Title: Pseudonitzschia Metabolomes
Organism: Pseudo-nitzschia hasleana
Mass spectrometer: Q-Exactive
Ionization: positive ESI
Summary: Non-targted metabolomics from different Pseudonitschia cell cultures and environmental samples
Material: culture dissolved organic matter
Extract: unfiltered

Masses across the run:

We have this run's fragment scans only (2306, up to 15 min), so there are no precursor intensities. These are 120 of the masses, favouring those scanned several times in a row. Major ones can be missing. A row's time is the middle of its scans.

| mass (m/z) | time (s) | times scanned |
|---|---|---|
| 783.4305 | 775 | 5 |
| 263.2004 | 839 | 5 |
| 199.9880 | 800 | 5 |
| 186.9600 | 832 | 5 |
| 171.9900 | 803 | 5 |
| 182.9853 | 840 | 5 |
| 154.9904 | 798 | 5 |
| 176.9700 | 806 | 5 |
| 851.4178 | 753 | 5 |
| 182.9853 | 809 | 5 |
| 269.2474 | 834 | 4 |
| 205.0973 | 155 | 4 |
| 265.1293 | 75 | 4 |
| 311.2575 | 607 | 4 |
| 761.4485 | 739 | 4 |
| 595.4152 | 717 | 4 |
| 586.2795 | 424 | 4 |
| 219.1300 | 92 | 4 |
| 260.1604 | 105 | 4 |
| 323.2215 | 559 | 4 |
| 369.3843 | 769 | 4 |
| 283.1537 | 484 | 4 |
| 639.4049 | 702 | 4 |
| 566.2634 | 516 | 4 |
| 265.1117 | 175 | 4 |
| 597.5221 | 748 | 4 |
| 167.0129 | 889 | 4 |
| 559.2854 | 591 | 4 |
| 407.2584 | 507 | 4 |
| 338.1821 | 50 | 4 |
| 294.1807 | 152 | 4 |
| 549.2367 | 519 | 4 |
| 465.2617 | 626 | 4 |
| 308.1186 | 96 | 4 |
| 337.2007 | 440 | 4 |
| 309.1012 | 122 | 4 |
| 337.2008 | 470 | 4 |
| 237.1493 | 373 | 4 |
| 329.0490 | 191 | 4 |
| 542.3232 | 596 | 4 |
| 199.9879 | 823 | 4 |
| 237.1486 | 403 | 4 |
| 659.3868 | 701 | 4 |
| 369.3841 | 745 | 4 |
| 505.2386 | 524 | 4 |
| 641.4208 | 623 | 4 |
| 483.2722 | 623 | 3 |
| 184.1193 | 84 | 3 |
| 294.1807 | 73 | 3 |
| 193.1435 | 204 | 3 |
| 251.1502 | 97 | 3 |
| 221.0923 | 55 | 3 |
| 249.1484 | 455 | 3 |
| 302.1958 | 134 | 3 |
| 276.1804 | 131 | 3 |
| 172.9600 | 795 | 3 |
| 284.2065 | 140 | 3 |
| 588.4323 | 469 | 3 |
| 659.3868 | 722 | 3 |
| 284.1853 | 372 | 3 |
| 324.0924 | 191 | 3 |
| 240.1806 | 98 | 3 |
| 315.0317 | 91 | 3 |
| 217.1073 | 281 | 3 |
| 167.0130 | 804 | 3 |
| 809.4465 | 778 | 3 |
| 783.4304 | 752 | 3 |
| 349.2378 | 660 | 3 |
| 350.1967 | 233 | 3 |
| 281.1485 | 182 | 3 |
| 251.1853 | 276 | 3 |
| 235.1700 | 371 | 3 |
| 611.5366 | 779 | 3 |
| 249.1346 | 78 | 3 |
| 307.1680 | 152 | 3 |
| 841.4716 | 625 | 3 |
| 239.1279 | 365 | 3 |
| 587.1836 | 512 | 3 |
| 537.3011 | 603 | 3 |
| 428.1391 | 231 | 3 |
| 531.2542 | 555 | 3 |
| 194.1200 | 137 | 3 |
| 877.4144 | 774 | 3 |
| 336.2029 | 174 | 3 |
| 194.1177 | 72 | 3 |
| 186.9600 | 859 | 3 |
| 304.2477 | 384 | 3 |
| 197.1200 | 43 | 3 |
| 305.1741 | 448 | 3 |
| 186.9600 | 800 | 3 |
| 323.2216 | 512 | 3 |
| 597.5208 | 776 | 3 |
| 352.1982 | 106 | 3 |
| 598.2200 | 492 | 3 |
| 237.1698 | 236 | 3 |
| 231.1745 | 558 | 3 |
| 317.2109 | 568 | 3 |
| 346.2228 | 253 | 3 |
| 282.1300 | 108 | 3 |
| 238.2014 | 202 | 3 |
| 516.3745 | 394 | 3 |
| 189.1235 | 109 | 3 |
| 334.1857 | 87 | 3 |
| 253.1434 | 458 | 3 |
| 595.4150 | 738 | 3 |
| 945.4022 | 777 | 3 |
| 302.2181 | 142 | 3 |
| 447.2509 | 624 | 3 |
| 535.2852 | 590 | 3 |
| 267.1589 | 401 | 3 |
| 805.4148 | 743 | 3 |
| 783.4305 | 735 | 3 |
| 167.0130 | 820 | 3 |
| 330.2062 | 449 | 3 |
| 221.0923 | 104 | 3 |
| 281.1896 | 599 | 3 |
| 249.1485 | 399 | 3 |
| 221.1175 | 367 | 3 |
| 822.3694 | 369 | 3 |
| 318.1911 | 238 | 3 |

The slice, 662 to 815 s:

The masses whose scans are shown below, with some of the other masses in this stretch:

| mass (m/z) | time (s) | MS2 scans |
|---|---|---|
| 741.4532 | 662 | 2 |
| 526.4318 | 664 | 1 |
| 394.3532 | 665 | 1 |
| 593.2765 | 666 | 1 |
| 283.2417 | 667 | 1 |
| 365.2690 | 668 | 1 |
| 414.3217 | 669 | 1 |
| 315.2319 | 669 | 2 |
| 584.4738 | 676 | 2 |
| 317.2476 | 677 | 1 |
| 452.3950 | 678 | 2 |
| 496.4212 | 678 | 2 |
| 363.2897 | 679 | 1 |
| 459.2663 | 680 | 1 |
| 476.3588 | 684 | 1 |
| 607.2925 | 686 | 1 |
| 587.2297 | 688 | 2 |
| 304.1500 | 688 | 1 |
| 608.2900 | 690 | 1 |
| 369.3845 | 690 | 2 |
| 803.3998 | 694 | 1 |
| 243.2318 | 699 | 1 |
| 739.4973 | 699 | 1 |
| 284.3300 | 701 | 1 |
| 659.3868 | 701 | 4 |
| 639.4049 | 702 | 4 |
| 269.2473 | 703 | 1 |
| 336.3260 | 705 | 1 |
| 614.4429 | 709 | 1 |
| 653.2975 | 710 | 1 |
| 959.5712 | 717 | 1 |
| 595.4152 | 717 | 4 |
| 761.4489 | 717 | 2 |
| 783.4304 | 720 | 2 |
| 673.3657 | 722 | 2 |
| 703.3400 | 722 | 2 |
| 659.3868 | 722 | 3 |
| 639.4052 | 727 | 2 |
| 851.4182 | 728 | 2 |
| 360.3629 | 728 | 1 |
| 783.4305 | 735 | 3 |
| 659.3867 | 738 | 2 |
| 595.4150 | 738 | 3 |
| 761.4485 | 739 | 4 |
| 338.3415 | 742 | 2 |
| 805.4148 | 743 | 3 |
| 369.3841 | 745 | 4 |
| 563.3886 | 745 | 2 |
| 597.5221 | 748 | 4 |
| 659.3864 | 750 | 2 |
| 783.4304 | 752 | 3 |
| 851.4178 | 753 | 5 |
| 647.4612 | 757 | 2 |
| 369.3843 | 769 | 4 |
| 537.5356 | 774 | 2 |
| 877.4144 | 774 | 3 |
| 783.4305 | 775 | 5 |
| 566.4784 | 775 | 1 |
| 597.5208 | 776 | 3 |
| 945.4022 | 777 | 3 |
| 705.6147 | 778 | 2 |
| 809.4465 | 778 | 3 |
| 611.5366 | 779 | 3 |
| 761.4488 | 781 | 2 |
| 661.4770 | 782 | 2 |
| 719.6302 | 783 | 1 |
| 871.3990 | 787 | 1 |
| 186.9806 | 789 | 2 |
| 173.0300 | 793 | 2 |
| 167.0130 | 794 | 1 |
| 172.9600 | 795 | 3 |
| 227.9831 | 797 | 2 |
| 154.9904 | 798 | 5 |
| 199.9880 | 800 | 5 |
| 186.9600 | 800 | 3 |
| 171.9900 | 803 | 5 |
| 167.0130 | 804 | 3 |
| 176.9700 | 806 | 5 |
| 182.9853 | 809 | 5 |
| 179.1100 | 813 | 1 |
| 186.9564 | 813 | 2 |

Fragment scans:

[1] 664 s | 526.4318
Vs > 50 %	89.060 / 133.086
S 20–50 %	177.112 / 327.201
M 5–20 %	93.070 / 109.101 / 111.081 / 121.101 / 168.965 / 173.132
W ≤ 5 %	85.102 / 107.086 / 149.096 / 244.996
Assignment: C27H60NO8+; most likely C27H56O8 as [M+NH4]+. No structure assigned. Likely class: Organooxygen compounds.
Peaks:
  m/z 85.102 C6H13+
  m/z 93.070 C7H9+
  m/z 107.086 C8H11+
  m/z 109.101 C8H13+
  m/z 111.081 C7H11O+
  m/z 121.101 C9H13+
  m/z 149.096 C10H13O+
  m/z 173.132 C13H17+
  m/z 327.201 C14H31O8+
Candidates for C27H56O8 [M+NH4]+, with the chance of each:
  19% CCCCCCCCCCCCCOCCOCCOCCOCCOCCOCCOCCO
  10% CCCCCCCCCCCC(C)OCCOCCOCCOCCOCCOCCOCCO (in silico)
  71% other

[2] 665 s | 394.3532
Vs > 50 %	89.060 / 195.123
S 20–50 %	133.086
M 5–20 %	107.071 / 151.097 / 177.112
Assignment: C21H48NO5+; most likely C21H44O5 as [M+NH4]+. No structure assigned. Likely class: Organooxygen compounds.
Peaks:
  m/z 107.071 C4H11O3+
  m/z 151.097 C6H15O4+
  m/z 195.123 C8H19O5+
Candidates for C21H44O5 [M+NH4]+, with the chance of each:
  13% 2-[2-[2-(2-tridecoxyethoxy)ethoxy]ethoxy]ethanol, CCCCCCCCCCCCCOCCOCCOCCOCCO
  6% 2-[2-[2-(2-tridecan-7-yloxyethoxy)ethoxy]ethoxy]ethanol, CCCCCCC(CCCCCC)OCCOCCOCCOCCO
  4% CCCCCCCCCCCC(C)OCCOCCOCCOCCO (in silico)
  77% other

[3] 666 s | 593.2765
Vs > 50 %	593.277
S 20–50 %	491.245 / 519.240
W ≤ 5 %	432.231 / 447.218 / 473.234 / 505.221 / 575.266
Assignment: C35H37N4O5+; most likely C35H36N4O5 as [M+H]+. No structure assigned. Likely class: Tetrapyrroles and derivatives.
Peaks:
  m/z 447.218 C29H27N4O+
  m/z 491.245 C31H31N4O2+
  m/z 519.240 C32H31N4O3+
  m/z 575.266 C35H35N4O4+
  m/z 593.277 C35H37N4O5+ precursor

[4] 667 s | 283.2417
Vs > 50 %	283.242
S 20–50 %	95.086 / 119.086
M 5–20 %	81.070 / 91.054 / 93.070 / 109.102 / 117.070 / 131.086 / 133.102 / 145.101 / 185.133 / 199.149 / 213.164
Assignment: The ion is C21H31+.
Peaks:
  m/z 81.070 C6H9+
  m/z 91.054 C7H7+
  m/z 93.070 C7H9+
  m/z 95.086 C7H11+
  m/z 109.102 C8H13+
  m/z 117.070 C9H9+
  m/z 119.086 C9H11+
  m/z 131.086 C10H11+
  m/z 133.102 C10H13+
  m/z 145.101 C11H13+
  m/z 185.133 C14H17+
  m/z 199.149 C15H19+
  m/z 213.164 C16H21+
  m/z 283.242 C21H31+ precursor
Candidates for C21H34O2 [M+H-2H2O]+, with the chance of each:
  13% C=CC1CCC2C3C(O)CC4CC(O)CCC4(C)C3CCC12C
  7% C=CC1CCC2C3CCC4CC(O)CCC4(C)C3CC(O)C12C
  80% other

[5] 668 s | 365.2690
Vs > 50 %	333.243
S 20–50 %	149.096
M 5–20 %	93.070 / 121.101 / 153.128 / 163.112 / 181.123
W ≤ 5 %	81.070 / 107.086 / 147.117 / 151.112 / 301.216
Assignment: The ion is C22H37O4+.
Peaks:
  m/z 81.070 C6H9+
  m/z 93.070 C7H9+
  m/z 107.086 C8H11+
  m/z 121.101 C9H13+
  m/z 147.117 C11H15+
  m/z 149.096 C10H13O+
  m/z 151.112 C10H15O+
  m/z 153.128 C10H17O+
  m/z 163.112 C11H15O+
  m/z 181.123 C11H17O2+
  m/z 301.216 C20H29O2+
  m/z 333.243 C21H33O3+

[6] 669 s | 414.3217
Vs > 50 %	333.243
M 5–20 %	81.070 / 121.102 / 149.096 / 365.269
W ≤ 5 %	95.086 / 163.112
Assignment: C23H44NO5+; most likely C23H40O5 as [M+NH4]+. No structure assigned.
Peaks:
  m/z 81.070 C6H9+
  m/z 95.086 C7H11+
  m/z 121.102 C9H13+
  m/z 149.096 C10H13O+
  m/z 163.112 C11H15O+
  m/z 333.243 C21H33O3+
  m/z 365.269 C22H37O4+

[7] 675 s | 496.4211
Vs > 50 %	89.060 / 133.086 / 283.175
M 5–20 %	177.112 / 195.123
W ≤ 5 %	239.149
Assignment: C26H58NO7+; most likely C26H54O7 as [M+NH4]+. No structure assigned. Likely class: Organooxygen compounds.
Peaks:
  m/z 195.123 C8H19O5+
  m/z 239.149 C10H23O6+
  m/z 283.175 C12H27O7+

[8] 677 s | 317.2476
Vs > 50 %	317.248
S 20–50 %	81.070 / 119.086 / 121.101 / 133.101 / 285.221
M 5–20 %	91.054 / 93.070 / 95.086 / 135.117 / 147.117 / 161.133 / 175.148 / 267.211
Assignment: Level 3: related to FA 20:5 ethyl ester, with -CH2 (-14.0157 Da). Likely C21H32O2, observed as [M+H]+. Likely change: one CH2 fewer (demethylated form or lower homolog).
Peaks:
  m/z 81.070 C6H9+
  m/z 91.054 C7H7+
  m/z 93.070 C7H9+
  m/z 95.086 C7H11+
  m/z 119.086 C9H11+
  m/z 121.101 C9H13+
  m/z 133.101 C10H13+
  m/z 135.117 C10H15+
  m/z 147.117 C11H15+
  m/z 161.133 C12H17+
  m/z 175.148 C13H19+
  m/z 267.211 C20H27+
  m/z 285.221 C20H29O+
  m/z 317.248 C21H33O2+ precursor

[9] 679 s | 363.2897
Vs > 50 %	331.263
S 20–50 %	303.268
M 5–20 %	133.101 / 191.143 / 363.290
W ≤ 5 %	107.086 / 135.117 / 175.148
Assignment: The ion is C23H39O3+.
Peaks:
  m/z 107.086 C8H11+
  m/z 133.101 C10H13+
  m/z 135.117 C10H15+
  m/z 175.148 C13H19+
  m/z 191.143 C13H19O+
  m/z 303.268 C21H35O+
  m/z 331.263 C22H35O2+
  m/z 363.290 C23H39O3+ precursor

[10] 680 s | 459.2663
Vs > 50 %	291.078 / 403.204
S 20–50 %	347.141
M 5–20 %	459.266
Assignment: Ion formula probably C27H40O4P+.
Peaks:
  m/z 291.078 C15H16O4P+
  m/z 347.141 C19H24O4P+
  m/z 403.204 C23H32O4P+
  m/z 459.266 C27H40O4P+ precursor

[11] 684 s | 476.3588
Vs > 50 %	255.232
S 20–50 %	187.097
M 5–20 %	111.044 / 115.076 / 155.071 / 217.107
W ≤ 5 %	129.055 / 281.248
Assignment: Formula only (level 4): ion C25H50NO7+; adduct uncertain.
Peaks:
  m/z 111.044 C6H7O2+
  m/z 115.076 C6H11O2+
  m/z 129.055 C6H9O3+
  m/z 155.071 C8H11O3+
  m/z 187.097 C9H15O4+
  m/z 217.107 C10H17O5+
  m/z 255.232 C16H31O2+
  m/z 281.248 C18H33O2+

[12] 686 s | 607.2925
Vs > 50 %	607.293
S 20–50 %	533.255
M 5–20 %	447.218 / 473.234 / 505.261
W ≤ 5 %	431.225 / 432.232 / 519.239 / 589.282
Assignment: C36H39N4O5+; most likely C36H38N4O5 as [M+H]+. No structure assigned. Likely class: Tetrapyrroles and derivatives.
Peaks:
  m/z 432.232 C31H30NO+
  m/z 505.261 C32H33N4O2+
  m/z 519.239 C32H31N4O3+
  m/z 533.255 C33H33N4O3+
  m/z 589.282 C36H37N4O4+
  m/z 607.293 C36H39N4O5+ precursor
Candidates for C36H38N4O5 [M+H]+, with the chance of each:
  7% C=Cc1c(C)c2cc3[nH]c(c(C)c3C=C)c(=O)c3nc(cc4[nH]c(cc1[nH]2)c(C)c4CCC(=O)OC)C(CCC(=O)OC)=C3C
  6% C=Cc1c(C)c2cc3nc(cc4[nH]c(cc5nc(cc1[nH]2)C1(C)OC51C=C)c(C)c4CCC(=O)OC)C(CCC(=O)OC)=C3C
  3% C=Cc1c(C)c2cc3nc(cc4[nH]c(cc5nc(cc1[nH]2)C(C)=C5CC)c(C)c4C(=O)CC(=O)OC)C(CCC(=O)OC)=C3C (in silico)
  84% other

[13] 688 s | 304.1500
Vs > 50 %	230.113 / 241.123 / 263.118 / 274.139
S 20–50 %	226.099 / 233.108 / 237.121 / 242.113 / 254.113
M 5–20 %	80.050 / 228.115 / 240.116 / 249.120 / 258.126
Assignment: Neutral losses: CH2O to 274.139. By mass alone: 80.050 C5H6N+.

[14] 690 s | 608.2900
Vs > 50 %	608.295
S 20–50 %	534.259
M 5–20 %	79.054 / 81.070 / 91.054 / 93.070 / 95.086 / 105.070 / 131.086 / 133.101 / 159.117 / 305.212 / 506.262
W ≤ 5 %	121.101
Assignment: By mass alone: 159.117 C12H15+, 133.101 C10H13+, 131.086 C10H11+, 121.101 C9H13+, 105.070 C8H9+, 95.086 C7H11+, 93.070 C7H9+, 91.054 C7H7+, 81.070 C6H9+, 79.054 C6H7+.

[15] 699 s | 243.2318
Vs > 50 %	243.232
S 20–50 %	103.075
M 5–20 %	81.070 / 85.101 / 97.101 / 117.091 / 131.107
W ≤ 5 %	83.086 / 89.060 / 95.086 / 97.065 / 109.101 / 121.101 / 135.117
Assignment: The ion is C15H31O2+. Likely class: Fatty Acyls.
Peaks:
  m/z 81.070 C6H9+
  m/z 83.086 C6H11+
  m/z 85.101 C6H13+
  m/z 95.086 C7H11+
  m/z 97.065 C6H9O+
  m/z 97.101 C7H13+
  m/z 103.075 C5H11O2+
  m/z 109.101 C8H13+
  m/z 117.091 C6H13O2+
  m/z 121.101 C9H13+
  m/z 131.107 C7H15O2+
  m/z 243.232 C15H31O2+ precursor

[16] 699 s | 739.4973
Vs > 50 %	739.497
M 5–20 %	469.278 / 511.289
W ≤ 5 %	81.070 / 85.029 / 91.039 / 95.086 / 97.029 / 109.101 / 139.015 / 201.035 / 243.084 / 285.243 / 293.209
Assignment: By mass alone: 109.101 C8H13+, 97.029 C5H5O2+, 95.086 C7H11+, 91.039 C3H7O3+, 85.029 C4H5O2+, 81.070 C6H9+. Tentative formulas, best first: C39H72NaO11+, score 0.09.

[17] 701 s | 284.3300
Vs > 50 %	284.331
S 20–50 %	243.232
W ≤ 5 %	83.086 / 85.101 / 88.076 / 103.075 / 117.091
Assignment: No annotation.

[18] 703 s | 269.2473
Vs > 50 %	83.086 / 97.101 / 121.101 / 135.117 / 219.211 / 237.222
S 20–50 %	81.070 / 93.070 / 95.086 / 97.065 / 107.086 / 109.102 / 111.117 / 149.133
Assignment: The ion is C17H33O2+. Likely class: Fatty Acyls.
Peaks:
  m/z 81.070 C6H9+
  m/z 83.086 C6H11+
  m/z 93.070 C7H9+
  m/z 95.086 C7H11+
  m/z 97.065 C6H9O+
  m/z 97.101 C7H13+
  m/z 107.086 C8H11+
  m/z 109.102 C8H13+
  m/z 111.117 C8H15+
  m/z 121.101 C9H13+
  m/z 135.117 C10H15+
  m/z 219.211 C16H27+
  m/z 237.222 C16H29O+
Candidates for C17H34O3 [M+H-H2O]+, with the chance of each:
  7% methyl 7-hydroxyhexadecanoate, CCCCCCCCCC(O)CCCCCC(=O)OC
  7% methyl 10-hydroxyhexadecanoate, CCCCCCC(O)CCCCCCCCC(=O)OC
  6% methyl 8-hydroxyhexadecanoate, CCCCCCCCC(O)CCCCCCC(=O)OC
  5% methyl 6-hydroxyhexadecanoate, CCCCCCCCCCC(O)CCCCC(=O)OC
  3% methyl 9-hydroxyhexadecanoate, CCCCCCCC(O)CCCCCCCC(=O)OC
  72% other

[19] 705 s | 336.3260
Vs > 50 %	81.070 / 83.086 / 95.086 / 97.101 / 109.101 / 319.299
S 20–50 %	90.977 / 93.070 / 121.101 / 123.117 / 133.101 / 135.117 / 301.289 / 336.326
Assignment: C22H42NO+; most likely C22H41NO as [M+H]+. No structure assigned.
Peaks:
  m/z 81.070 C6H9+
  m/z 83.086 C6H11+
  m/z 93.070 C7H9+
  m/z 95.086 C7H11+
  m/z 97.101 C7H13+
  m/z 109.101 C8H13+
  m/z 121.101 C9H13+
  m/z 123.117 C9H15+
  m/z 133.101 C10H13+
  m/z 135.117 C10H15+
  m/z 301.289 C22H37+
  m/z 319.299 C22H39O+
  m/z 336.326 C22H42NO+ precursor

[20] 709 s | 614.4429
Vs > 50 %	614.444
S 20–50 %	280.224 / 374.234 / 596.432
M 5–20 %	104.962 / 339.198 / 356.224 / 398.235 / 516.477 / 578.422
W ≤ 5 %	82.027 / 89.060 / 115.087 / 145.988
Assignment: Ion formula probably C32H65NNaO6S+.
Peaks:
  m/z 82.027 C2H5NNaO+
  m/z 104.962 H2NaO3S+
  m/z 145.988 C2H5NNaO3S+
  m/z 280.224 C15H31NNaO2+
  m/z 339.198 C17H32NaO3S+
  m/z 356.224 C17H35NNaO3S+
  m/z 374.234 C17H37NNaO4S+
  m/z 398.235 C19H37NNaO4S+
  m/z 516.477 C32H63NNaO2+
  m/z 596.432 C32H63NNaO5S+
  m/z 614.444 C32H65NNaO6S+ precursor
Candidates for C32H65NO6S [M+Na]+, with the chance of each:
  19% CC(C)CCCCCCCCCCCC(O)C(CS(=O)(=O)O)NC(=O)C(O)CCCCCCCCCCC(C)C
  81% other

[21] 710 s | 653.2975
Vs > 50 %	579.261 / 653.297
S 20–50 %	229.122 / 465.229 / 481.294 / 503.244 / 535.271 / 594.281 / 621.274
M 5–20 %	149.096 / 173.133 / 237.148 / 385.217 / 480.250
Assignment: C37H41N4O7+; most likely C37H40N4O7 as [M+H]+. No structure assigned. Likely class: Tetrapyrroles and derivatives.
Peaks:
  m/z 149.096 C10H13O+
  m/z 173.133 C13H17+
  m/z 229.122 C15H17O2+
  m/z 237.148 C14H21O3+
  m/z 385.217 C27H29O2+
  m/z 480.250 C27H34N3O5+
  m/z 579.261 C34H35N4O5+
  m/z 621.274 C36H37N4O6+
  m/z 653.297 C37H41N4O7+ precursor
Candidates for C37H40N4O7 [M+H]+, with the chance of each:
  29% C=Cc1c(C)c2cc3nc(c4c5nc(cc6[nH]c(cc1[nH]2)c(C)c6CC)C(C)=C5C(=O)OC4(OC)C(=O)OC)C(CCC(=O)OC)C3C
  24% C=Cc1c2[nH]c(c1C)C=C1N=C(C(=C(O)C(=O)OC)C3=NC(=CC4=NC(=C2)C(C)=C4CC)C(C)=C3C(=O)OC)C(CCC(=O)OC)C1C
  3% CCC1=C(C=O)c2cc3[nH]c(cc4nc(c5c6[nH]c(cc1n2)c(C)c6C(=O)C5(OC)C(=O)OC)C(CCC(=O)OC)C4C)c(C)c3CC (in silico)
  44% other

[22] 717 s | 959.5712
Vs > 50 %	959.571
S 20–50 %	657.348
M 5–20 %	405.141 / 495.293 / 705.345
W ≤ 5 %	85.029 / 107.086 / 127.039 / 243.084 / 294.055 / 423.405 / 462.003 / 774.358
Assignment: By mass alone: 127.039 C6H7O3+, 85.029 C4H5O2+.

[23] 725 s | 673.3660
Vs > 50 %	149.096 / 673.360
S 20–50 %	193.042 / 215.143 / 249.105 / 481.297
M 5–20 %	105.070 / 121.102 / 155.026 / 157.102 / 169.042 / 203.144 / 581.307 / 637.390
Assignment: Neutral losses: HCl to 637.390. By mass alone: 157.102 C12H13+, 149.096 C10H13O+, 121.102 C9H13+, 105.070 C8H9+.

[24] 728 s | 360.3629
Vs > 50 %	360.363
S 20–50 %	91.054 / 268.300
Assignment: [M]+ of C25H46N: Cetalkonium, CCCCCCCCCCCCCCCC[N+](C)(C)Cc1ccccc1, or an isomer much like it. Likely class: Benzene and substituted derivatives.
Peaks:
  m/z 91.054 C7H7+
  m/z 268.300 C18H38N+
  m/z 360.363 C25H46N+ precursor

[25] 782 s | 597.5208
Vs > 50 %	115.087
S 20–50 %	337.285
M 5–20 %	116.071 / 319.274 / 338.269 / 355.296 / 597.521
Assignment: C35H69N2O5+; most likely C35H68N2O5 as [M+H]+. No structure assigned. Likely class: Carboxylic acids and derivatives.
Peaks:
  m/z 115.087 C5H11N2O+
  m/z 116.071 C5H10NO2+
  m/z 319.274 C20H35N2O+
  m/z 337.285 C20H37N2O2+
  m/z 338.269 C20H36NO3+
  m/z 355.296 C20H39N2O3+
  m/z 597.521 C35H69N2O5+ precursor
Candidates for C35H68N2O5 [M+H]+, with the chance of each:
  7% CCCCCCCCCCCCC(CC(=O)NC(CCCN)C(=O)O)OC(=O)CCCCCCCCCCCC(C)C (in silico)
  5% CC(C)CCCCCCCCCCCC(=O)OC(CCCCCCCCCC(C)C)CC(=O)NC(CCCN)C(=O)O (in silico)
  88% other

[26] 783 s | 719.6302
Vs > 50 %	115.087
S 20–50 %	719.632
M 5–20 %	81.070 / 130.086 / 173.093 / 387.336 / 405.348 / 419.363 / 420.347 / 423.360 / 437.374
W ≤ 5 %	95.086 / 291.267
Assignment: [M+H]+ of C44H82N2O5; a weak lead is CCCCCCCC=CCC=CCCCCCCCCCCCCCC(=O)OC(CCCCCC)CCCCCC(=O)NC(CCCN)C(=O)O or something close to it. Likely class: Carboxylic acids and derivatives.
Peaks:
  m/z 81.070 C6H9+
  m/z 95.086 C7H11+
  m/z 115.087 C5H11N2O+
  m/z 130.086 C6H12NO2+
  m/z 173.093 C7H13N2O3+
  m/z 387.336 C25H43N2O+
  m/z 405.348 C25H45N2O2+
  m/z 419.363 C26H47N2O2+
  m/z 420.347 C26H46NO3+
  m/z 423.360 C25H47N2O3+
  m/z 437.374 C26H49N2O3+
  m/z 719.632 C44H83N2O5+ precursor

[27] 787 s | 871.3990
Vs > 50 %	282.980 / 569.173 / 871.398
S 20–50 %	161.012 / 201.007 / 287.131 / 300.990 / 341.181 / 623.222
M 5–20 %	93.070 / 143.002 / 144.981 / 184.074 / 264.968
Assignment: By mass alone: 93.070 C7H9+.

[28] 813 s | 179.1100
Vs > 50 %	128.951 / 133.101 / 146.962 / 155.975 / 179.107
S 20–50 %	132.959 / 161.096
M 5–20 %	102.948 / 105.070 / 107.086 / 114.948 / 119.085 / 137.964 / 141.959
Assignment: Unknown.

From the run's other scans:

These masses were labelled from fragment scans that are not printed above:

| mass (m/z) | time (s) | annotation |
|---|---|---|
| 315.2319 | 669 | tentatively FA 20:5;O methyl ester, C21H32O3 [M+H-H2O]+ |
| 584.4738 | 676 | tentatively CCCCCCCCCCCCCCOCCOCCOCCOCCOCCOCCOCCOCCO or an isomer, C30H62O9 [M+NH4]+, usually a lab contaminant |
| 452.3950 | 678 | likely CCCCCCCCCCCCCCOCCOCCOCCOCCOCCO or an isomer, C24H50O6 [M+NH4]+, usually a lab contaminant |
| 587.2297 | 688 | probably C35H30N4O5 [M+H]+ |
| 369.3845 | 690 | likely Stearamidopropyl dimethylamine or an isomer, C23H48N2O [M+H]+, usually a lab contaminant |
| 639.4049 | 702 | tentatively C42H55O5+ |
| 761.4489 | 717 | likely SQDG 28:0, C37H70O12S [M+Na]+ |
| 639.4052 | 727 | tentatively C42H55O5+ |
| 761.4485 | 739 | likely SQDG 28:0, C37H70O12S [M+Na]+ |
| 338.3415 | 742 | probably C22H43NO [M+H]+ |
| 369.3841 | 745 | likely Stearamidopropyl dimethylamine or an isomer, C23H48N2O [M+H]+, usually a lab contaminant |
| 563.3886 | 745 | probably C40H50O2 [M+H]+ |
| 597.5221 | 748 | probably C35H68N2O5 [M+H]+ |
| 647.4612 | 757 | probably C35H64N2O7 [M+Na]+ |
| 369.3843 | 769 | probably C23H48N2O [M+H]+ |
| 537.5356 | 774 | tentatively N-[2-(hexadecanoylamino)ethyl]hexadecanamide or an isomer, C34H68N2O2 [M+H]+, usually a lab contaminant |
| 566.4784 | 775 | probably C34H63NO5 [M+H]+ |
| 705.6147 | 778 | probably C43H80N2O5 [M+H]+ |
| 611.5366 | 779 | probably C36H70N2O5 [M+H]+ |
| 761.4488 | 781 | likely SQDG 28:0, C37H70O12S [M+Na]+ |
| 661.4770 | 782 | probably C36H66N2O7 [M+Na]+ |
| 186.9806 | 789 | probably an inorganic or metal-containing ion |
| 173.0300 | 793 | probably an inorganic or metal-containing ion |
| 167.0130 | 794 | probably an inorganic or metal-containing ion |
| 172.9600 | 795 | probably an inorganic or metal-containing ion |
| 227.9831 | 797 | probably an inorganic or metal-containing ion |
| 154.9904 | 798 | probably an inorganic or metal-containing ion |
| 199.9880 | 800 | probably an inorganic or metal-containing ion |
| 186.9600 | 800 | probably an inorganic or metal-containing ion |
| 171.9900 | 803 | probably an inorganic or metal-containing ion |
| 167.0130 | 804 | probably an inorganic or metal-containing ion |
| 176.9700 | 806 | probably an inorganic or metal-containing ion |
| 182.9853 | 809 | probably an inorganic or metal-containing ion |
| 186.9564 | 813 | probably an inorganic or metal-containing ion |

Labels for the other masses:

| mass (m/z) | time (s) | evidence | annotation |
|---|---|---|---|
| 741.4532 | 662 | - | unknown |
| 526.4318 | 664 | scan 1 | probably C27H56O8 [M+NH4]+, in a PEG-type series, so probably a contaminant |
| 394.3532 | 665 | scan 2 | probably C21H44O5 [M+NH4]+, in a PEG-type series, so probably a contaminant |
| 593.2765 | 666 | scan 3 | probably C35H36N4O5 [M+H]+ |
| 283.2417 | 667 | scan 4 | C21H31+ |
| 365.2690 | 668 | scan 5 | C22H37O4+ |
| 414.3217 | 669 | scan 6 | probably C23H40O5 [M+NH4]+ |
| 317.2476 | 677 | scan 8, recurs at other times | probably C21H32O2 [M+H]+ (perhaps background, or a peak's tail) |
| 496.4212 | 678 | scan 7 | probably C26H54O7 [M+NH4]+, in a PEG-type series, so probably a contaminant |
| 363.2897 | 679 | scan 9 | C23H39O3+ |
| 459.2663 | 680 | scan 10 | tentatively C27H40O4P+ |
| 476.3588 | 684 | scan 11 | C25H50NO7+ |
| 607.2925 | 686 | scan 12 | probably C36H38N4O5 [M+H]+ |
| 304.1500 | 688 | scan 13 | unknown |
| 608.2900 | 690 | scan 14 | unknown |
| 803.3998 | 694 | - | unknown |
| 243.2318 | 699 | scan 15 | C15H31O2+ |
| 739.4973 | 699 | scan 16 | unknown |
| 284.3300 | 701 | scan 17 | unknown |
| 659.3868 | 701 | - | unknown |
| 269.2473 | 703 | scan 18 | C17H33O2+ |
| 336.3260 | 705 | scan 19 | probably C22H41NO [M+H]+ |
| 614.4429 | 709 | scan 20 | tentatively C32H65NNaO6S+ |
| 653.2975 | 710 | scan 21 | probably C37H40N4O7 [M+H]+ |
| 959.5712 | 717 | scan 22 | unknown |
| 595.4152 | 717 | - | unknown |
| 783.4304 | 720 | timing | probably [M+2Na-H]+ of the molecule that gives 761.4489 (likely SQDG 28:0) |
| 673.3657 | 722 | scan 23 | unknown |
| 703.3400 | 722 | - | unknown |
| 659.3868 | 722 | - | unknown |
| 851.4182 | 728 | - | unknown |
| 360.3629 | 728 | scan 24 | Cetalkonium or an isomer, C25H46N [M]+, usually a lab contaminant |
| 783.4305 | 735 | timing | probably [M+2Na-H]+ of the molecule that gives 761.4485 (likely SQDG 28:0) |
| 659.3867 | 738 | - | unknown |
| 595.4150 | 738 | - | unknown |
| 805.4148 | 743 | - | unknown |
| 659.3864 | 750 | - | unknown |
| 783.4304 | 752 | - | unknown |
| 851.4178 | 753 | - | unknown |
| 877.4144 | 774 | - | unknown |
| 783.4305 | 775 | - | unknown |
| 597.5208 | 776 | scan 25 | probably C35H68N2O5 [M+H]+ |
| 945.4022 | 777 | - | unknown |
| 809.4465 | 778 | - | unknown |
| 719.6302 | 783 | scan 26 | tentatively CCCCCCCC=CCC=CCCCCCCCCCCCCCC(=O)OC(CCCCCC)CCCCCC(=O)NC(CCCN)C(=O)O or an isomer, C44H82N2O5 [M+H]+ |
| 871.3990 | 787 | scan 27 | unknown |
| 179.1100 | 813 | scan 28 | unknown |

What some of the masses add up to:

- At 717 s, 2 masses probably come from one molecule, likely SQDG 28:0 (C37H70O12S): 761.4489 [M+Na]+ and 783.4304 [M+2Na-H]+.
- At 739 s, 2 masses probably come from one molecule, likely SQDG 28:0 (C37H70O12S): 761.4485 [M+Na]+ and 783.4305 [M+2Na-H]+.